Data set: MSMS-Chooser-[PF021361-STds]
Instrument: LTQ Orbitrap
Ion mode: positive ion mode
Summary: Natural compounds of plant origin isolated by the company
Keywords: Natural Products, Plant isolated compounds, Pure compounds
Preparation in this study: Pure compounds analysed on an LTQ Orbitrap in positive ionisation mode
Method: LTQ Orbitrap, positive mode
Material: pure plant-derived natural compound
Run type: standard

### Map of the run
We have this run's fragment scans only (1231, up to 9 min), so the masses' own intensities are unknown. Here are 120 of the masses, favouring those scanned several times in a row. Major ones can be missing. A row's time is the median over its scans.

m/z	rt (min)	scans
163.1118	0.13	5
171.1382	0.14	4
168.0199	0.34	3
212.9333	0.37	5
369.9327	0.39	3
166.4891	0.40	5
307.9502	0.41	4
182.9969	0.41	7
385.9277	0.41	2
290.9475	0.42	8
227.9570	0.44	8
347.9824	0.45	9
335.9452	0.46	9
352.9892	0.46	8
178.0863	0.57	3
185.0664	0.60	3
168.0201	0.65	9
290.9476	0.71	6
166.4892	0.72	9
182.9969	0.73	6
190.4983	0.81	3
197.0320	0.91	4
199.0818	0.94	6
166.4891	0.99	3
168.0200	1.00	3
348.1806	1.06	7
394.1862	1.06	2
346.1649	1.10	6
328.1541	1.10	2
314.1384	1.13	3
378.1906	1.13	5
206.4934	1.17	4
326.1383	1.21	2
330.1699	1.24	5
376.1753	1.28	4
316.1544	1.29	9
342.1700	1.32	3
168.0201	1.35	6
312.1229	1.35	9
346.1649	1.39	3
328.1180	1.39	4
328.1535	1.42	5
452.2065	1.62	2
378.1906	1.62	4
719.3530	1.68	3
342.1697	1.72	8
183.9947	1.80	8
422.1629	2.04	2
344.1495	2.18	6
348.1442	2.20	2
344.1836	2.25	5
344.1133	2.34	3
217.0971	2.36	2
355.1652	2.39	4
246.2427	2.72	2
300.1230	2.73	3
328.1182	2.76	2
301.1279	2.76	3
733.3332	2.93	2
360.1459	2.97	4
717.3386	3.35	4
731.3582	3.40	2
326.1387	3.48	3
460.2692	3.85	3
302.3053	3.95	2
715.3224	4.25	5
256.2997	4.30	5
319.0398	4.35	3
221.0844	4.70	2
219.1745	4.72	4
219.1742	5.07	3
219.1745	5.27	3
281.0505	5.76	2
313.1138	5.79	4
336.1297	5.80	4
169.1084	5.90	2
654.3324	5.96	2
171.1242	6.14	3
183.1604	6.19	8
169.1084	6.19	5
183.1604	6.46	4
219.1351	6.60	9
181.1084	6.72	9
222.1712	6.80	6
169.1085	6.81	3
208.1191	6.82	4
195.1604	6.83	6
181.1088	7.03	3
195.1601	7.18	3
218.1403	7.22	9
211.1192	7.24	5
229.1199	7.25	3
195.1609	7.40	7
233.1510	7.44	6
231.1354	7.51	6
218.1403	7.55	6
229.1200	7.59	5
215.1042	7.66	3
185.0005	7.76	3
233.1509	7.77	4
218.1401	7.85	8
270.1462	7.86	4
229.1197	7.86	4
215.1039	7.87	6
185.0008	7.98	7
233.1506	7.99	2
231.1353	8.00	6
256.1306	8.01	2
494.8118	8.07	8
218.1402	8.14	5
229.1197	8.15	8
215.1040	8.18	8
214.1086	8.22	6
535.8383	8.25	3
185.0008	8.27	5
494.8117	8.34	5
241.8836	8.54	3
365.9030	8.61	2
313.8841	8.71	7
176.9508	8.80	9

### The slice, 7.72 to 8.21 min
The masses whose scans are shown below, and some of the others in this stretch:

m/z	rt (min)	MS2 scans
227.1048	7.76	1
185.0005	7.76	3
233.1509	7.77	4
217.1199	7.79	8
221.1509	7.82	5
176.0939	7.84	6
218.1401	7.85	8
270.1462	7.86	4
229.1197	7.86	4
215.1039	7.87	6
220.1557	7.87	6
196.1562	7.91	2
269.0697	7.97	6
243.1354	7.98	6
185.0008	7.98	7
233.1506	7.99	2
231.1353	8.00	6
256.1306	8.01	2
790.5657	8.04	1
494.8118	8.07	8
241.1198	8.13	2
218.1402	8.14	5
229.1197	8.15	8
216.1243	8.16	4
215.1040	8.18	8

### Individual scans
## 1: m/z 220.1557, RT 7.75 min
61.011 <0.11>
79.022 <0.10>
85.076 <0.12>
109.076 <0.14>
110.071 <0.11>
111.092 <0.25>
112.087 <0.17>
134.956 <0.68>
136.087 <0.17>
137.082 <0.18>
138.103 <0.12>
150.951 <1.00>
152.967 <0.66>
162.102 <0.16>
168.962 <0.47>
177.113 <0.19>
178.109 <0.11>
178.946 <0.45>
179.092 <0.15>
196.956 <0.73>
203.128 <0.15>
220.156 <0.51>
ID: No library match. No formula scored well. Precursor loses NH3 to 203.128, C3H6 to 178.109. Low-mass fragments fit 85.076 C4H9N2+.

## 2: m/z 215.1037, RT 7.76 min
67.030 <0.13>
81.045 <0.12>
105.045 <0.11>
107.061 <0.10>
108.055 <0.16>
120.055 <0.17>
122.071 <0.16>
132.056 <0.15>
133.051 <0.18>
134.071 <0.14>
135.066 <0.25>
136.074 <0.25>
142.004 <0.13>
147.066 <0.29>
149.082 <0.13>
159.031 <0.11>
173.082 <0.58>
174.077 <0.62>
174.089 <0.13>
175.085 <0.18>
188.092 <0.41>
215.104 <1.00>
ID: Composition C10H11N6+; not identified further. This scan alone may not settle the call.
Assigned peaks:
  67.030 C3H3N2+
  81.045 C4H5N2+
  105.045 C6H5N2+
  107.061 C6H7N2+
  108.055 C5H6N3+
  120.055 C6H6N3+ (loss of C4H5N3)
  122.071 C6H8N3+ (loss of C4H3N3)
  132.056 C7H6N3+ (loss of C3H5N3)
  133.051 C6H5N4+ (loss of C4H6N2)
  134.071 C7H8N3+ (loss of C3H3N3)
  135.066 C6H7N4+ (loss of C4H4N2)
  147.066 C7H7N4+ (loss of C3H4N2)
  149.082 C7H9N4+ (loss of C3H2N2)
  173.082 C9H9N4+ (loss of CH2N2)
  174.077 C8H8N5+ (loss of C2H3N)
  188.092 C9H10N5+ (loss of HCN)
  215.104 C10H11N6+ precursor

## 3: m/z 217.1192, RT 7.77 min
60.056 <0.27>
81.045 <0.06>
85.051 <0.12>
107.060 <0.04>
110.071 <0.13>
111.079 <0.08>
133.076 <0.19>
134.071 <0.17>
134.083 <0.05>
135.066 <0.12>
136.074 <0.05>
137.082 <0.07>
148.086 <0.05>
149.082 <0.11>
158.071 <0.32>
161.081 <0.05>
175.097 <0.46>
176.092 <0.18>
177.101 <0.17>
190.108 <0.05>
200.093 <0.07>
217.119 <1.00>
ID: Ion formula probably C10H13N6+.
Assigned peaks:
  81.045 C4H5N2+
  107.060 C6H7N2+
  110.071 C5H8N3+
  133.076 C8H9N2+ (loss of C2H4N4)
  134.071 C7H8N3+ (loss of C3H5N3)
  135.066 C6H7N4+ (loss of C4H6N2)
  137.082 C6H9N4+ (loss of C4H4N2)
  148.086 C8H10N3+ (loss of C2H3N3)
  149.082 C7H9N4+ (loss of C3H4N2)
  158.071 C9H8N3+ (loss of CH5N3)
  161.081 C8H9N4+ (loss of C2H4N2)
  175.097 C9H11N4+ (loss of CH2N2)
  176.092 C8H10N5+ (loss of C2H3N)
  190.108 C9H12N5+ (loss of HCN)
  200.093 C10H10N5+ (loss of NH3)
  217.119 C10H13N6+ precursor

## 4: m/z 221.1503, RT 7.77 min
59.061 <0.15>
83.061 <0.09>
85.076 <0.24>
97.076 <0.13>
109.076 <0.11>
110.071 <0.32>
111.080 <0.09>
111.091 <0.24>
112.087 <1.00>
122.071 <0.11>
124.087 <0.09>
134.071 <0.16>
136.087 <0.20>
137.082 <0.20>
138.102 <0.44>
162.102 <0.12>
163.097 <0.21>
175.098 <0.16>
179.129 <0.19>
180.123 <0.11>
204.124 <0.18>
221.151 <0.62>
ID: Likely formula C10H16N6 ([M+H]+, ion C10H17N6+).
Assigned peaks:
  59.061 C2H7N2+
  83.061 C4H7N2+
  85.076 C4H9N2+
  97.076 C5H9N2+
  109.076 C6H9N2+
  110.071 C5H8N3+
  111.091 C6H11N2+
  112.087 C5H10N3+
  122.071 C6H8N3+ (loss of C4H9N3)
  124.087 C6H10N3+ (loss of C4H7N3)
  134.071 C7H8N3+ (loss of C3H9N3)
  136.087 C7H10N3+ (loss of C3H7N3)
  137.082 C6H9N4+ (loss of C4H8N2)
  138.102 C7H12N3+ (loss of C3H5N3)
  162.102 C9H12N3+ (loss of CH5N3)
  163.097 C8H11N4+ (loss of C2H6N2)
  175.098 C9H11N4+ (loss of CH6N2)
  179.129 C9H15N4+ (loss of CH2N2)
  180.123 C8H14N5+ (loss of C2H3N)
  204.124 C10H14N5+ (loss of NH3)
  221.151 C10H17N6+ precursor

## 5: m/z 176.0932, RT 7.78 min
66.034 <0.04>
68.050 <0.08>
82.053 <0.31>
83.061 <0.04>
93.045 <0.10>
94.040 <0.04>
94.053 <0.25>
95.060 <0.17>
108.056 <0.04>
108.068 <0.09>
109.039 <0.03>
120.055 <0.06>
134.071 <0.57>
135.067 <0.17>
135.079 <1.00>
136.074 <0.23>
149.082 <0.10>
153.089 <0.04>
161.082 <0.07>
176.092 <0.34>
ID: Composition C8H10N5+; not identified further.
Assigned peaks:
  68.050 C4H6N+
  93.045 C5H5N2+ (loss of C3H5N3)
  94.040 C4H4N3+ (loss of C4H6N2)
  95.060 C5H7N2+ (loss of C3H3N3)
  108.056 C5H6N3+ (loss of C3H4N2)
  120.055 C6H6N3+ (loss of C2H4N2)
  134.071 C7H8N3+ (loss of CH2N2)
  135.067 C6H7N4+ (loss of C2H3N)
  149.082 C7H9N4+ (loss of HCN)
  176.092 C8H10N5+ precursor

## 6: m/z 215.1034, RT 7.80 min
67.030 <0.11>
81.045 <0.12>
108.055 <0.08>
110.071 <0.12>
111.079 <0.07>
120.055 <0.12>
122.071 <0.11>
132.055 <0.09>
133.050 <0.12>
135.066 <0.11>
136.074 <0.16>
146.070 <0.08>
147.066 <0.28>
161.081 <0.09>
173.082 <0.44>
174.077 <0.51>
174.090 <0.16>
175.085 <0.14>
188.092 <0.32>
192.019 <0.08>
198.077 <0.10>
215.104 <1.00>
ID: Composition C10H11N6+; not identified further. This scan alone may not settle the call.
Assigned peaks:
  67.030 C3H3N2+
  81.045 C4H5N2+
  108.055 C5H6N3+
  110.071 C5H8N3+
  120.055 C6H6N3+ (loss of C4H5N3)
  122.071 C6H8N3+ (loss of C4H3N3)
  132.055 C7H6N3+ (loss of C3H5N3)
  133.050 C6H5N4+ (loss of C4H6N2)
  135.066 C6H7N4+ (loss of C4H4N2)
  146.070 C8H8N3+ (loss of C2H3N3)
  147.066 C7H7N4+ (loss of C3H4N2)
  161.081 C8H9N4+ (loss of C2H2N2)
  173.082 C9H9N4+ (loss of CH2N2)
  174.077 C8H8N5+ (loss of C2H3N)
  188.092 C9H10N5+ (loss of HCN)
  198.077 C10H8N5+ (loss of NH3)
  215.104 C10H11N6+ precursor

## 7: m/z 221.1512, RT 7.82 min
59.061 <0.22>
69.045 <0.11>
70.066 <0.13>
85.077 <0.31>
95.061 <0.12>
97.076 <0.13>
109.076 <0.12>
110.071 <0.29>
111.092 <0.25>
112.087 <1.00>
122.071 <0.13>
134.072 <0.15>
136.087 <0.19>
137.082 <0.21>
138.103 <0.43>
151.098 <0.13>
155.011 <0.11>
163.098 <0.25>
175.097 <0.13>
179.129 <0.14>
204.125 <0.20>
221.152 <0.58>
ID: Likely formula C10H16N6 ([M+H]+, ion C10H17N6+).
Assigned peaks:
  59.061 C2H7N2+
  69.045 C3H5N2+
  70.066 C4H8N+
  85.077 C4H9N2+
  95.061 C5H7N2+
  97.076 C5H9N2+
  109.076 C6H9N2+
  110.071 C5H8N3+
  111.092 C6H11N2+
  112.087 C5H10N3+
  122.071 C6H8N3+ (loss of C4H9N3)
  134.072 C7H8N3+ (loss of C3H9N3)
  136.087 C7H10N3+ (loss of C3H7N3)
  137.082 C6H9N4+ (loss of C4H8N2)
  138.103 C7H12N3+ (loss of C3H5N3)
  151.098 C7H11N4+ (loss of C3H6N2)
  163.098 C8H11N4+ (loss of C2H6N2)
  175.097 C9H11N4+ (loss of CH6N2)
  179.129 C9H15N4+ (loss of CH2N2)
  204.125 C10H14N5+ (loss of NH3)
  221.152 C10H17N6+ precursor

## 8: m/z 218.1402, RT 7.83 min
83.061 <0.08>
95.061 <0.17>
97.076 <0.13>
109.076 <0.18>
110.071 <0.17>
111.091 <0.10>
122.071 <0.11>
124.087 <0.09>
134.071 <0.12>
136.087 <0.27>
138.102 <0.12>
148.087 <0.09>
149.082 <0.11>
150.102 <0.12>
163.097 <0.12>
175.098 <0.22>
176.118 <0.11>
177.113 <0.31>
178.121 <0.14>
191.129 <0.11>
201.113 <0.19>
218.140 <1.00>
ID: Ion formula probably C11H16N5+. This scan alone may not settle the call.
Assigned peaks:
  83.061 C4H7N2+
  95.061 C5H7N2+
  97.076 C5H9N2+
  109.076 C6H9N2+
  110.071 C5H8N3+
  111.091 C6H11N2+
  122.071 C6H8N3+ (loss of C5H8N2)
  124.087 C6H10N3+ (loss of C5H6N2)
  134.071 C7H8N3+ (loss of C4H8N2)
  136.087 C7H10N3+ (loss of C4H6N2)
  138.102 C7H12N3+ (loss of C4H4N2)
  148.087 C8H10N3+ (loss of C3H6N2)
  149.082 C7H9N4+ (loss of C4H7N)
  150.102 C8H12N3+ (loss of C3H4N2)
  163.097 C8H11N4+ (loss of C3H5N)
  175.098 C9H11N4+ (loss of C2H5N)
  176.118 C10H14N3+ (loss of CH2N2)
  191.129 C10H15N4+ (loss of HCN)
  201.113 C11H13N4+ (loss of NH3)
  218.140 C11H16N5+ precursor

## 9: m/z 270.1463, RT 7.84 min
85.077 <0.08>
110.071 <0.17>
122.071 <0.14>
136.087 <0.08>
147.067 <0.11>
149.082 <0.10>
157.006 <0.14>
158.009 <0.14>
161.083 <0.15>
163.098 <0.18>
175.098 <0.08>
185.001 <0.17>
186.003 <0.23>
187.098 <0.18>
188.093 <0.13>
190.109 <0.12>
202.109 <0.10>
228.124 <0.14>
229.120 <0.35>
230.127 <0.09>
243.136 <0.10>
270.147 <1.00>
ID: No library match. No formula scored well. Precursor loses HCN to 243.136. Low-mass fragments fit 85.077 C4H9N2+.

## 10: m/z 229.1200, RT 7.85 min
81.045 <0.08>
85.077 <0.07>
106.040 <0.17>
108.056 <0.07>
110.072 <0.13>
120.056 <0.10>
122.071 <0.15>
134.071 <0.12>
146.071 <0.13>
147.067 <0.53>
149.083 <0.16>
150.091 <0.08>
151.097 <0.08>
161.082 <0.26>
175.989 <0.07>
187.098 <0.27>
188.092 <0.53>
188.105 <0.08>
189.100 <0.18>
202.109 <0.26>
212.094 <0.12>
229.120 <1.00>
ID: Ion formula probably C11H13N6+.
Assigned peaks:
  81.045 C4H5N2+
  85.077 C4H9N2+
  106.040 C5H4N3+
  108.056 C5H6N3+
  110.072 C5H8N3+
  120.056 C6H6N3+
  122.071 C6H8N3+
  134.071 C7H8N3+ (loss of C4H5N3)
  146.071 C8H8N3+ (loss of C3H5N3)
  147.067 C7H7N4+ (loss of C4H6N2)
  149.083 C7H9N4+ (loss of C4H4N2)
  151.097 C7H11N4+ (loss of C4H2N2)
  161.082 C8H9N4+ (loss of C3H4N2)
  187.098 C10H11N4+ (loss of CH2N2)
  188.092 C9H10N5+ (loss of C2H3N)
  202.109 C10H12N5+ (loss of HCN)
  212.094 C11H10N5+ (loss of NH3)
  229.120 C11H13N6+ precursor

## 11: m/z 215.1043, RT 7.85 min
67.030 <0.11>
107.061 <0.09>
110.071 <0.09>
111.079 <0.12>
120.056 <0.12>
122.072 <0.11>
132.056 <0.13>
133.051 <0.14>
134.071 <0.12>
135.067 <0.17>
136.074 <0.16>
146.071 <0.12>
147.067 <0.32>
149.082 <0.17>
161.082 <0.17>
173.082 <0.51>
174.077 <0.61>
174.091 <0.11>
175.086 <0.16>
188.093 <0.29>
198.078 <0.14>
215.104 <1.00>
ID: Composition C10H11N6+; not identified further. This scan alone may not settle the call.
Assigned peaks:
  67.030 C3H3N2+
  107.061 C6H7N2+
  110.071 C5H8N3+
  120.056 C6H6N3+ (loss of C4H5N3)
  122.072 C6H8N3+ (loss of C4H3N3)
  132.056 C7H6N3+ (loss of C3H5N3)
  133.051 C6H5N4+ (loss of C4H6N2)
  134.071 C7H8N3+ (loss of C3H3N3)
  135.067 C6H7N4+ (loss of C4H4N2)
  146.071 C8H8N3+ (loss of C2H3N3)
  147.067 C7H7N4+ (loss of C3H4N2)
  149.082 C7H9N4+ (loss of C3H2N2)
  161.082 C8H9N4+ (loss of C2H2N2)
  173.082 C9H9N4+ (loss of CH2N2)
  174.077 C8H8N5+ (loss of C2H3N)
  188.093 C9H10N5+ (loss of HCN)
  198.078 C10H8N5+ (loss of NH3)
  215.104 C10H11N6+ precursor

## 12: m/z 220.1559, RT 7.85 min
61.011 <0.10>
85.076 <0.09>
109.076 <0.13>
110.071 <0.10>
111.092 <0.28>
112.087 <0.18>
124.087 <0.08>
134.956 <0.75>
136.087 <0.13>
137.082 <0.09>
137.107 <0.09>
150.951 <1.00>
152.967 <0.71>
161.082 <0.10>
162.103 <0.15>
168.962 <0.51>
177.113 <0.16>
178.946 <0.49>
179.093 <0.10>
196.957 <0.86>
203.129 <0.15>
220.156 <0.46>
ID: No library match. No formula scored well. Precursor loses NH3 to 203.129. Low-mass fragments fit 137.107 C8H13N2+, 111.092 C6H11N2+, 109.076 C6H9N2+, 85.076 C4H9N2+.

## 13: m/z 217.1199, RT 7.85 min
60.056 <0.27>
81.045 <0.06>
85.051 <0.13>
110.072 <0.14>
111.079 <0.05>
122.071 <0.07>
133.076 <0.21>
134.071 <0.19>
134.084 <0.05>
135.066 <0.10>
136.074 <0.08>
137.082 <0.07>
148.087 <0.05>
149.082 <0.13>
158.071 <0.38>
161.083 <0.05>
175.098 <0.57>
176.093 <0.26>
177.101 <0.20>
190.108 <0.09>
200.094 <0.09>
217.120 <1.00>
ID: Ion formula probably C10H13N6+.
Assigned peaks:
  81.045 C4H5N2+
  110.072 C5H8N3+
  122.071 C6H8N3+ (loss of C4H5N3)
  133.076 C8H9N2+ (loss of C2H4N4)
  134.071 C7H8N3+ (loss of C3H5N3)
  135.066 C6H7N4+ (loss of C4H6N2)
  137.082 C6H9N4+ (loss of C4H4N2)
  148.087 C8H10N3+ (loss of C2H3N3)
  149.082 C7H9N4+ (loss of C3H4N2)
  158.071 C9H8N3+ (loss of CH5N3)
  161.083 C8H9N4+ (loss of C2H4N2)
  175.098 C9H11N4+ (loss of CH2N2)
  176.093 C8H10N5+ (loss of C2H3N)
  190.108 C9H12N5+ (loss of HCN)
  200.094 C10H10N5+ (loss of NH3)
  217.120 C10H13N6+ precursor

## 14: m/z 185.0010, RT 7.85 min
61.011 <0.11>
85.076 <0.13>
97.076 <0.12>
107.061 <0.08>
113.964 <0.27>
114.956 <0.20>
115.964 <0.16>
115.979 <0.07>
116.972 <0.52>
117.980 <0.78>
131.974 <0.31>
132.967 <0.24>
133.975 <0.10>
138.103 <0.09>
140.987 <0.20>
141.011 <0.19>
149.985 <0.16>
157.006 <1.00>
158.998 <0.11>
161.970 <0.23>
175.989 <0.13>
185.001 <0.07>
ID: Likely inorganic or metal-containing ion.

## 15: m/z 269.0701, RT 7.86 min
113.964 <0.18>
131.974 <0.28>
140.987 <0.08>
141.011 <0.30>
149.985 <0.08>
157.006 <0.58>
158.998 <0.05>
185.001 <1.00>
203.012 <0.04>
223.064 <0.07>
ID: Likely calcium adduct ion: CaC9H18O5Na+.

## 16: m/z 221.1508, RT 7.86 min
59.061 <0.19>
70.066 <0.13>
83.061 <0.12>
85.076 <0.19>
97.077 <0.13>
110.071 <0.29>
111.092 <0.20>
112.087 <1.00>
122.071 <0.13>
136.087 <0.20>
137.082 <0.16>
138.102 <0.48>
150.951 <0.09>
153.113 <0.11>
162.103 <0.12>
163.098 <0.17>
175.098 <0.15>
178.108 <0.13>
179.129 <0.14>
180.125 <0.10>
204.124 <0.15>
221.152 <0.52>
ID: Likely formula C10H16N6 ([M+H]+, ion C10H17N6+).
Assigned peaks:
  59.061 C2H7N2+
  70.066 C4H8N+
  83.061 C4H7N2+
  85.076 C4H9N2+
  97.077 C5H9N2+
  110.071 C5H8N3+
  111.092 C6H11N2+
  112.087 C5H10N3+
  122.071 C6H8N3+ (loss of C4H9N3)
  136.087 C7H10N3+ (loss of C3H7N3)
  137.082 C6H9N4+ (loss of C4H8N2)
  138.102 C7H12N3+ (loss of C3H5N3)
  153.113 C7H13N4+ (loss of C3H4N2)
  162.103 C9H12N3+ (loss of CH5N3)
  163.098 C8H11N4+ (loss of C2H6N2)
  175.098 C9H11N4+ (loss of CH6N2)
  178.108 C8H12N5+ (loss of C2H5N)
  179.129 C9H15N4+ (loss of CH2N2)
  180.125 C8H14N5+ (loss of C2H3N)
  204.124 C10H14N5+ (loss of NH3)
  221.152 C10H17N6+ precursor

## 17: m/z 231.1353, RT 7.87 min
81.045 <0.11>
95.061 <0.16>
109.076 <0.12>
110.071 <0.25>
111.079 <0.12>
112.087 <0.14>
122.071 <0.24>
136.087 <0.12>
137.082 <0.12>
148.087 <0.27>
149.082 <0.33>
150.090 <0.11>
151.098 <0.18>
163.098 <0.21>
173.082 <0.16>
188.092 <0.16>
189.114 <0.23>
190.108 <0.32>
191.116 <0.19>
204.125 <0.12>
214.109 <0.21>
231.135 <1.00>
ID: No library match. Ranked ion formulas (unconfirmed): C11H15N6+ 0.31. Precursor loses NH3 to 214.109, HCN to 204.125. Low-mass fragments fit 109.076 C6H9N2+, 95.061 C5H7N2+, 81.045 C4H5N2+.

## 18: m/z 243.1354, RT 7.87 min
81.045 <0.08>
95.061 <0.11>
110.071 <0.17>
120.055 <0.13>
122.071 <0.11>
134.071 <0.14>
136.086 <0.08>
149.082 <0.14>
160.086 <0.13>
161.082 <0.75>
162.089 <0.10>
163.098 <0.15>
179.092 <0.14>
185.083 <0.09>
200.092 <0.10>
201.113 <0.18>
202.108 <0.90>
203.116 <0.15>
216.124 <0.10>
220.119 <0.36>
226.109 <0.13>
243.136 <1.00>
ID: Ion formula probably C10H16N6Na+. Another ion of the same compound would help confirm this.
Assigned peaks:
  81.045 C4H5N2+
  95.061 C5H7N2+
  110.071 C5H8N3+
  120.055 C6H6N3+
  122.071 C6H8N3+
  134.071 C7H8N3+
  136.086 C7H10N3+
  149.082 C7H9N4+ (loss of C3H7N2Na)
  161.082 C8H9N4+ (loss of C2H7N2Na)
  163.098 C8H11N4+ (loss of C2H5N2Na)
  200.092 C8H11N5Na+ (loss of C2H5N)
  216.124 C9H15N5Na+ (loss of HCN)
  226.109 C10H13N5Na+ (loss of NH3)
  243.136 C10H16N6Na+ precursor

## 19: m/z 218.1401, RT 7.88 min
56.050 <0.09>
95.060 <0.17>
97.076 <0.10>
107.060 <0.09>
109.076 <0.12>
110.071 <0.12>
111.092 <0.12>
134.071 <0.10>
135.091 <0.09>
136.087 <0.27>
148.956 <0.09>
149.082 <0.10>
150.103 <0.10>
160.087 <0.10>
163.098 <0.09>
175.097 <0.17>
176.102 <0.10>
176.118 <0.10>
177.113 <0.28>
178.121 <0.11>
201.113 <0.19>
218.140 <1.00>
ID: Ion formula probably C11H16N5+. This scan alone may not settle the call.
Assigned peaks:
  56.050 C3H6N+
  95.060 C5H7N2+
  97.076 C5H9N2+
  107.060 C6H7N2+
  109.076 C6H9N2+
  110.071 C5H8N3+
  111.092 C6H11N2+
  134.071 C7H8N3+ (loss of C4H8N2)
  135.091 C8H11N2+ (loss of C3H5N3)
  136.087 C7H10N3+ (loss of C4H6N2)
  149.082 C7H9N4+ (loss of C4H7N)
  150.103 C8H12N3+ (loss of C3H4N2)
  160.087 C9H10N3+ (loss of C2H6N2)
  163.098 C8H11N4+ (loss of C3H5N)
  175.097 C9H11N4+ (loss of C2H5N)
  176.118 C10H14N3+ (loss of CH2N2)
  201.113 C11H13N4+ (loss of NH3)
  218.140 C11H16N5+ precursor

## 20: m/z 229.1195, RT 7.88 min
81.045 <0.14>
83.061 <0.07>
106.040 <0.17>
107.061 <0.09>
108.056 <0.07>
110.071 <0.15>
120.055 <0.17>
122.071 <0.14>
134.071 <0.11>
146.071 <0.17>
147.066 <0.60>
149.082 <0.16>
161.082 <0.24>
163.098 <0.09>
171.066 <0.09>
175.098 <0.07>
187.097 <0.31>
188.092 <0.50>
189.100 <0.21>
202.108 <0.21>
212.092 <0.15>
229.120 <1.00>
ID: Ion formula probably C11H13N6+.
Assigned peaks:
  81.045 C4H5N2+
  83.061 C4H7N2+
  106.040 C5H4N3+
  107.061 C6H7N2+
  108.056 C5H6N3+
  110.071 C5H8N3+
  120.055 C6H6N3+
  122.071 C6H8N3+
  134.071 C7H8N3+ (loss of C4H5N3)
  146.071 C8H8N3+ (loss of C3H5N3)
  147.066 C7H7N4+ (loss of C4H6N2)
  149.082 C7H9N4+ (loss of C4H4N2)
  161.082 C8H9N4+ (loss of C3H4N2)
  163.098 C8H11N4+ (loss of C3H2N2)
  171.066 C9H7N4+ (loss of C2H6N2)
  175.098 C9H11N4+ (loss of C2H2N2)
  187.097 C10H11N4+ (loss of CH2N2)
  188.092 C9H10N5+ (loss of C2H3N)
  202.108 C10H12N5+ (loss of HCN)
  212.092 C11H10N5+ (loss of NH3)
  229.120 C11H13N6+ precursor

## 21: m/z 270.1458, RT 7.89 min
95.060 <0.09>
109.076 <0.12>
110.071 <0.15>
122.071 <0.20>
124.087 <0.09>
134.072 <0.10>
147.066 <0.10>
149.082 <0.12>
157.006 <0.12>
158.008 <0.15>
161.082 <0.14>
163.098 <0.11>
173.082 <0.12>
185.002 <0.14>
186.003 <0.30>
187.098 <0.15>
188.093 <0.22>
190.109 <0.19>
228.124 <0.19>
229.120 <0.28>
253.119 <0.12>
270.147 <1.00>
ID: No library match. No formula scored well. Precursor loses NH3 to 253.119, C6H10O4 to 124.087. Low-mass fragments fit 109.076 C6H9N2+.

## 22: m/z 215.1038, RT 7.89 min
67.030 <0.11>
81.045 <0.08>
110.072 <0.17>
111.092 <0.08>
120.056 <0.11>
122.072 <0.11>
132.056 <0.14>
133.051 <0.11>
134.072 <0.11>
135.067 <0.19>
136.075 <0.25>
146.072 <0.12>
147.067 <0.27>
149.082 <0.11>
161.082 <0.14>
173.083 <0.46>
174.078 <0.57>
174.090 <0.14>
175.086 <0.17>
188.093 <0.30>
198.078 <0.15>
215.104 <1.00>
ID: Ion formula probably C10H11N6+. This scan alone may not settle the call.
Assigned peaks:
  67.030 C3H3N2+
  81.045 C4H5N2+
  110.072 C5H8N3+
  120.056 C6H6N3+ (loss of C4H5N3)
  122.072 C6H8N3+ (loss of C4H3N3)
  132.056 C7H6N3+ (loss of C3H5N3)
  133.051 C6H5N4+ (loss of C4H6N2)
  134.072 C7H8N3+ (loss of C3H3N3)
  135.067 C6H7N4+ (loss of C4H4N2)
  146.072 C8H8N3+ (loss of C2H3N3)
  147.067 C7H7N4+ (loss of C3H4N2)
  149.082 C7H9N4+ (loss of C3H2N2)
  161.082 C8H9N4+ (loss of C2H2N2)
  173.083 C9H9N4+ (loss of CH2N2)
  174.078 C8H8N5+ (loss of C2H3N)
  188.093 C9H10N5+ (loss of HCN)
  198.078 C10H8N5+ (loss of NH3)
  215.104 C10H11N6+ precursor

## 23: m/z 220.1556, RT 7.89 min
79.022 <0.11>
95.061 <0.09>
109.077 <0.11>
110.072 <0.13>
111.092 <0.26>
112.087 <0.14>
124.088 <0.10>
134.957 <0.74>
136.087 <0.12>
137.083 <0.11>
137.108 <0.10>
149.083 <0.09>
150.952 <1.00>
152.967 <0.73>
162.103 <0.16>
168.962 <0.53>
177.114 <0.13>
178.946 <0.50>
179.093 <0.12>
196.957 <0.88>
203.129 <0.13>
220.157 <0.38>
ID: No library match. No formula scored well. Precursor loses NH3 to 203.129. Low-mass fragments fit 137.108 C8H13N2+, 111.092 C6H11N2+, 109.077 C6H9N2+, 95.061 C5H7N2+.

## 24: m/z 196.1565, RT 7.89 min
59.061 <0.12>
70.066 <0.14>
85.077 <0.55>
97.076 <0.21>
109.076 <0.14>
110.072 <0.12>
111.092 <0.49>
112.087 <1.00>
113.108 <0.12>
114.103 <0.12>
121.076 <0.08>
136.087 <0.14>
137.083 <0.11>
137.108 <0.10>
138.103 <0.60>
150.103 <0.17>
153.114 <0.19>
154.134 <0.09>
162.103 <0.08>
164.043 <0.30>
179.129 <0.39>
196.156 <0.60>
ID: Ion formula probably C9H18N5+.
Assigned peaks:
  59.061 C2H7N2+
  70.066 C4H8N+
  85.077 C4H9N2+
  97.076 C5H9N2+ (loss of C4H9N3)
  109.076 C6H9N2+ (loss of C3H9N3)
  110.072 C5H8N3+ (loss of C4H10N2)
  111.092 C6H11N2+ (loss of C3H7N3)
  112.087 C5H10N3+ (loss of C4H8N2)
  113.108 C6H13N2+ (loss of C3H5N3)
  114.103 C5H12N3+ (loss of C4H6N2)
  121.076 C7H9N2+ (loss of C2H9N3)
  136.087 C7H10N3+ (loss of C2H8N2)
  137.083 C6H9N4+ (loss of C3H9N)
  137.108 C8H13N2+ (loss of CH5N3)
  138.103 C7H12N3+ (loss of C2H6N2)
  150.103 C8H12N3+ (loss of CH6N2)
  153.114 C7H13N4+ (loss of C2H5N)
  154.134 C8H16N3+ (loss of CH2N2)
  179.129 C9H15N4+ (loss of NH3)
  196.156 C9H18N5+ precursor

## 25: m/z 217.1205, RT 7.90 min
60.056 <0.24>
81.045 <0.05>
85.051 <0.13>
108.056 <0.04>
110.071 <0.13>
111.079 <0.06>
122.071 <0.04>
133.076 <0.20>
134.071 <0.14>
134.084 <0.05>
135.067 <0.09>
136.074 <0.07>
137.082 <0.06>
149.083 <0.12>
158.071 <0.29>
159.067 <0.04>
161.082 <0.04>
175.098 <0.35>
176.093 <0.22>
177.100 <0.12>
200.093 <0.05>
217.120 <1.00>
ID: Ion formula probably C10H13N6+.
Assigned peaks:
  81.045 C4H5N2+
  108.056 C5H6N3+
  110.071 C5H8N3+
  122.071 C6H8N3+ (loss of C4H5N3)
  133.076 C8H9N2+ (loss of C2H4N4)
  134.071 C7H8N3+ (loss of C3H5N3)
  135.067 C6H7N4+ (loss of C4H6N2)
  137.082 C6H9N4+ (loss of C4H4N2)
  149.083 C7H9N4+ (loss of C3H4N2)
  158.071 C9H8N3+ (loss of CH5N3)
  159.067 C8H7N4+ (loss of C2H6N2)
  161.082 C8H9N4+ (loss of C2H4N2)
  175.098 C9H11N4+ (loss of CH2N2)
  176.093 C8H10N5+ (loss of C2H3N)
  200.093 C10H10N5+ (loss of NH3)
  217.120 C10H13N6+ precursor

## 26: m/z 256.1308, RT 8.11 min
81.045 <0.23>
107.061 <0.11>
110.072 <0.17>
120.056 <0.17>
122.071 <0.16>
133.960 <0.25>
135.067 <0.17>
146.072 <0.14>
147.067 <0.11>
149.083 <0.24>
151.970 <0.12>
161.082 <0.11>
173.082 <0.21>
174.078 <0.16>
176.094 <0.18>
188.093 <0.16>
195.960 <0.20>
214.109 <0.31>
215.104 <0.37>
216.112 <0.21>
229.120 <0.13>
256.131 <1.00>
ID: Composition C12H14N7+; not identified further. Another ion of the same compound would help confirm this.
Assigned peaks:
  81.045 C4H5N2+
  107.061 C6H7N2+
  110.072 C5H8N3+
  120.056 C6H6N3+
  122.071 C6H8N3+
  135.067 C6H7N4+
  146.072 C8H8N3+
  147.067 C7H7N4+
  149.083 C7H9N4+
  161.082 C8H9N4+ (loss of C4H5N3)
  173.082 C9H9N4+ (loss of C3H5N3)
  174.078 C8H8N5+ (loss of C4H6N2)
  176.094 C8H10N5+ (loss of C4H4N2)
  188.093 C9H10N5+ (loss of C3H4N2)
  214.109 C11H12N5+ (loss of CH2N2)
  215.104 C10H11N6+ (loss of C2H3N)
  229.120 C11H13N6+ (loss of HCN)
  256.131 C12H14N7+ precursor

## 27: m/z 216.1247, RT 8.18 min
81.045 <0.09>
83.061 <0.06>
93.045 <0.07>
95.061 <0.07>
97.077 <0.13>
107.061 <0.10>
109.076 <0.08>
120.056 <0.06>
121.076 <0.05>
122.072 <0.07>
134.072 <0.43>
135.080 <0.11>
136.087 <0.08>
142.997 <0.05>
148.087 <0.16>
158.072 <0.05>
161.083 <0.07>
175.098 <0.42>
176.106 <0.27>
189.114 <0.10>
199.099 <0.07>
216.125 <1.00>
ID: Composition C11H14N5+; not identified further.
Assigned peaks:
  81.045 C4H5N2+
  83.061 C4H7N2+
  93.045 C5H5N2+
  95.061 C5H7N2+
  97.077 C5H9N2+
  107.061 C6H7N2+
  109.076 C6H9N2+
  120.056 C6H6N3+ (loss of C5H8N2)
  121.076 C7H9N2+ (loss of C4H5N3)
  122.072 C6H8N3+ (loss of C5H6N2)
  134.072 C7H8N3+ (loss of C4H6N2)
  136.087 C7H10N3+ (loss of C4H4N2)
  148.087 C8H10N3+ (loss of C3H4N2)
  158.072 C9H8N3+ (loss of C2H6N2)
  161.083 C8H9N4+ (loss of C3H5N)
  175.098 C9H11N4+ (loss of C2H3N)
  189.114 C10H13N4+ (loss of HCN)
  199.099 C11H11N4+ (loss of NH3)
  216.125 C11H14N5+ precursor

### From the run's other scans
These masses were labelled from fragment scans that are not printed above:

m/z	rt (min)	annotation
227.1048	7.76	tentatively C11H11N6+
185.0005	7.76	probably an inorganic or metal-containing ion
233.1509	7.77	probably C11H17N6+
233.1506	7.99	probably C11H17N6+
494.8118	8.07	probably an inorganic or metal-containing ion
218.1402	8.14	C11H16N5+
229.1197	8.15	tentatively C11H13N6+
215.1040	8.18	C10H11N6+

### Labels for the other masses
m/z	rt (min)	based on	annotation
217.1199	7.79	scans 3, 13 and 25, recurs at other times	tentatively C10H13N6+ (perhaps background, or a peak's tail)
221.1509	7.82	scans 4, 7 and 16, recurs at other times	probably C10H16N6 [M+H]+ (perhaps background, or a peak's tail)
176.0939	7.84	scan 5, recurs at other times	C8H10N5+ (perhaps background, or a peak's tail)
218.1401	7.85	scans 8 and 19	tentatively C11H16N5+
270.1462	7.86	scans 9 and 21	unknown
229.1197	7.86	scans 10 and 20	tentatively C11H13N6+
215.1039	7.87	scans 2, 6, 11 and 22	probably C10H11N6+
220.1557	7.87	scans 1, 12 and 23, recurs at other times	unknown (perhaps background, or a peak's tail)
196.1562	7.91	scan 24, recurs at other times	tentatively C9H18N5+ (perhaps background, or a peak's tail)
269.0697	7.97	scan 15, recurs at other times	probably a calcium adduct ion (perhaps background, or a peak's tail)
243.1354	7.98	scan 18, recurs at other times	tentatively C10H16N6Na+ (perhaps background, or a peak's tail)
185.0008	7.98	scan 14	probably an inorganic or metal-containing ion
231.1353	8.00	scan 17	unknown
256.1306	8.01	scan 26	probably C12H14N7+
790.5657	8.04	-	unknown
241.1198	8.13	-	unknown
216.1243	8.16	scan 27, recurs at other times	C11H14N5+ (perhaps background, or a peak's tail)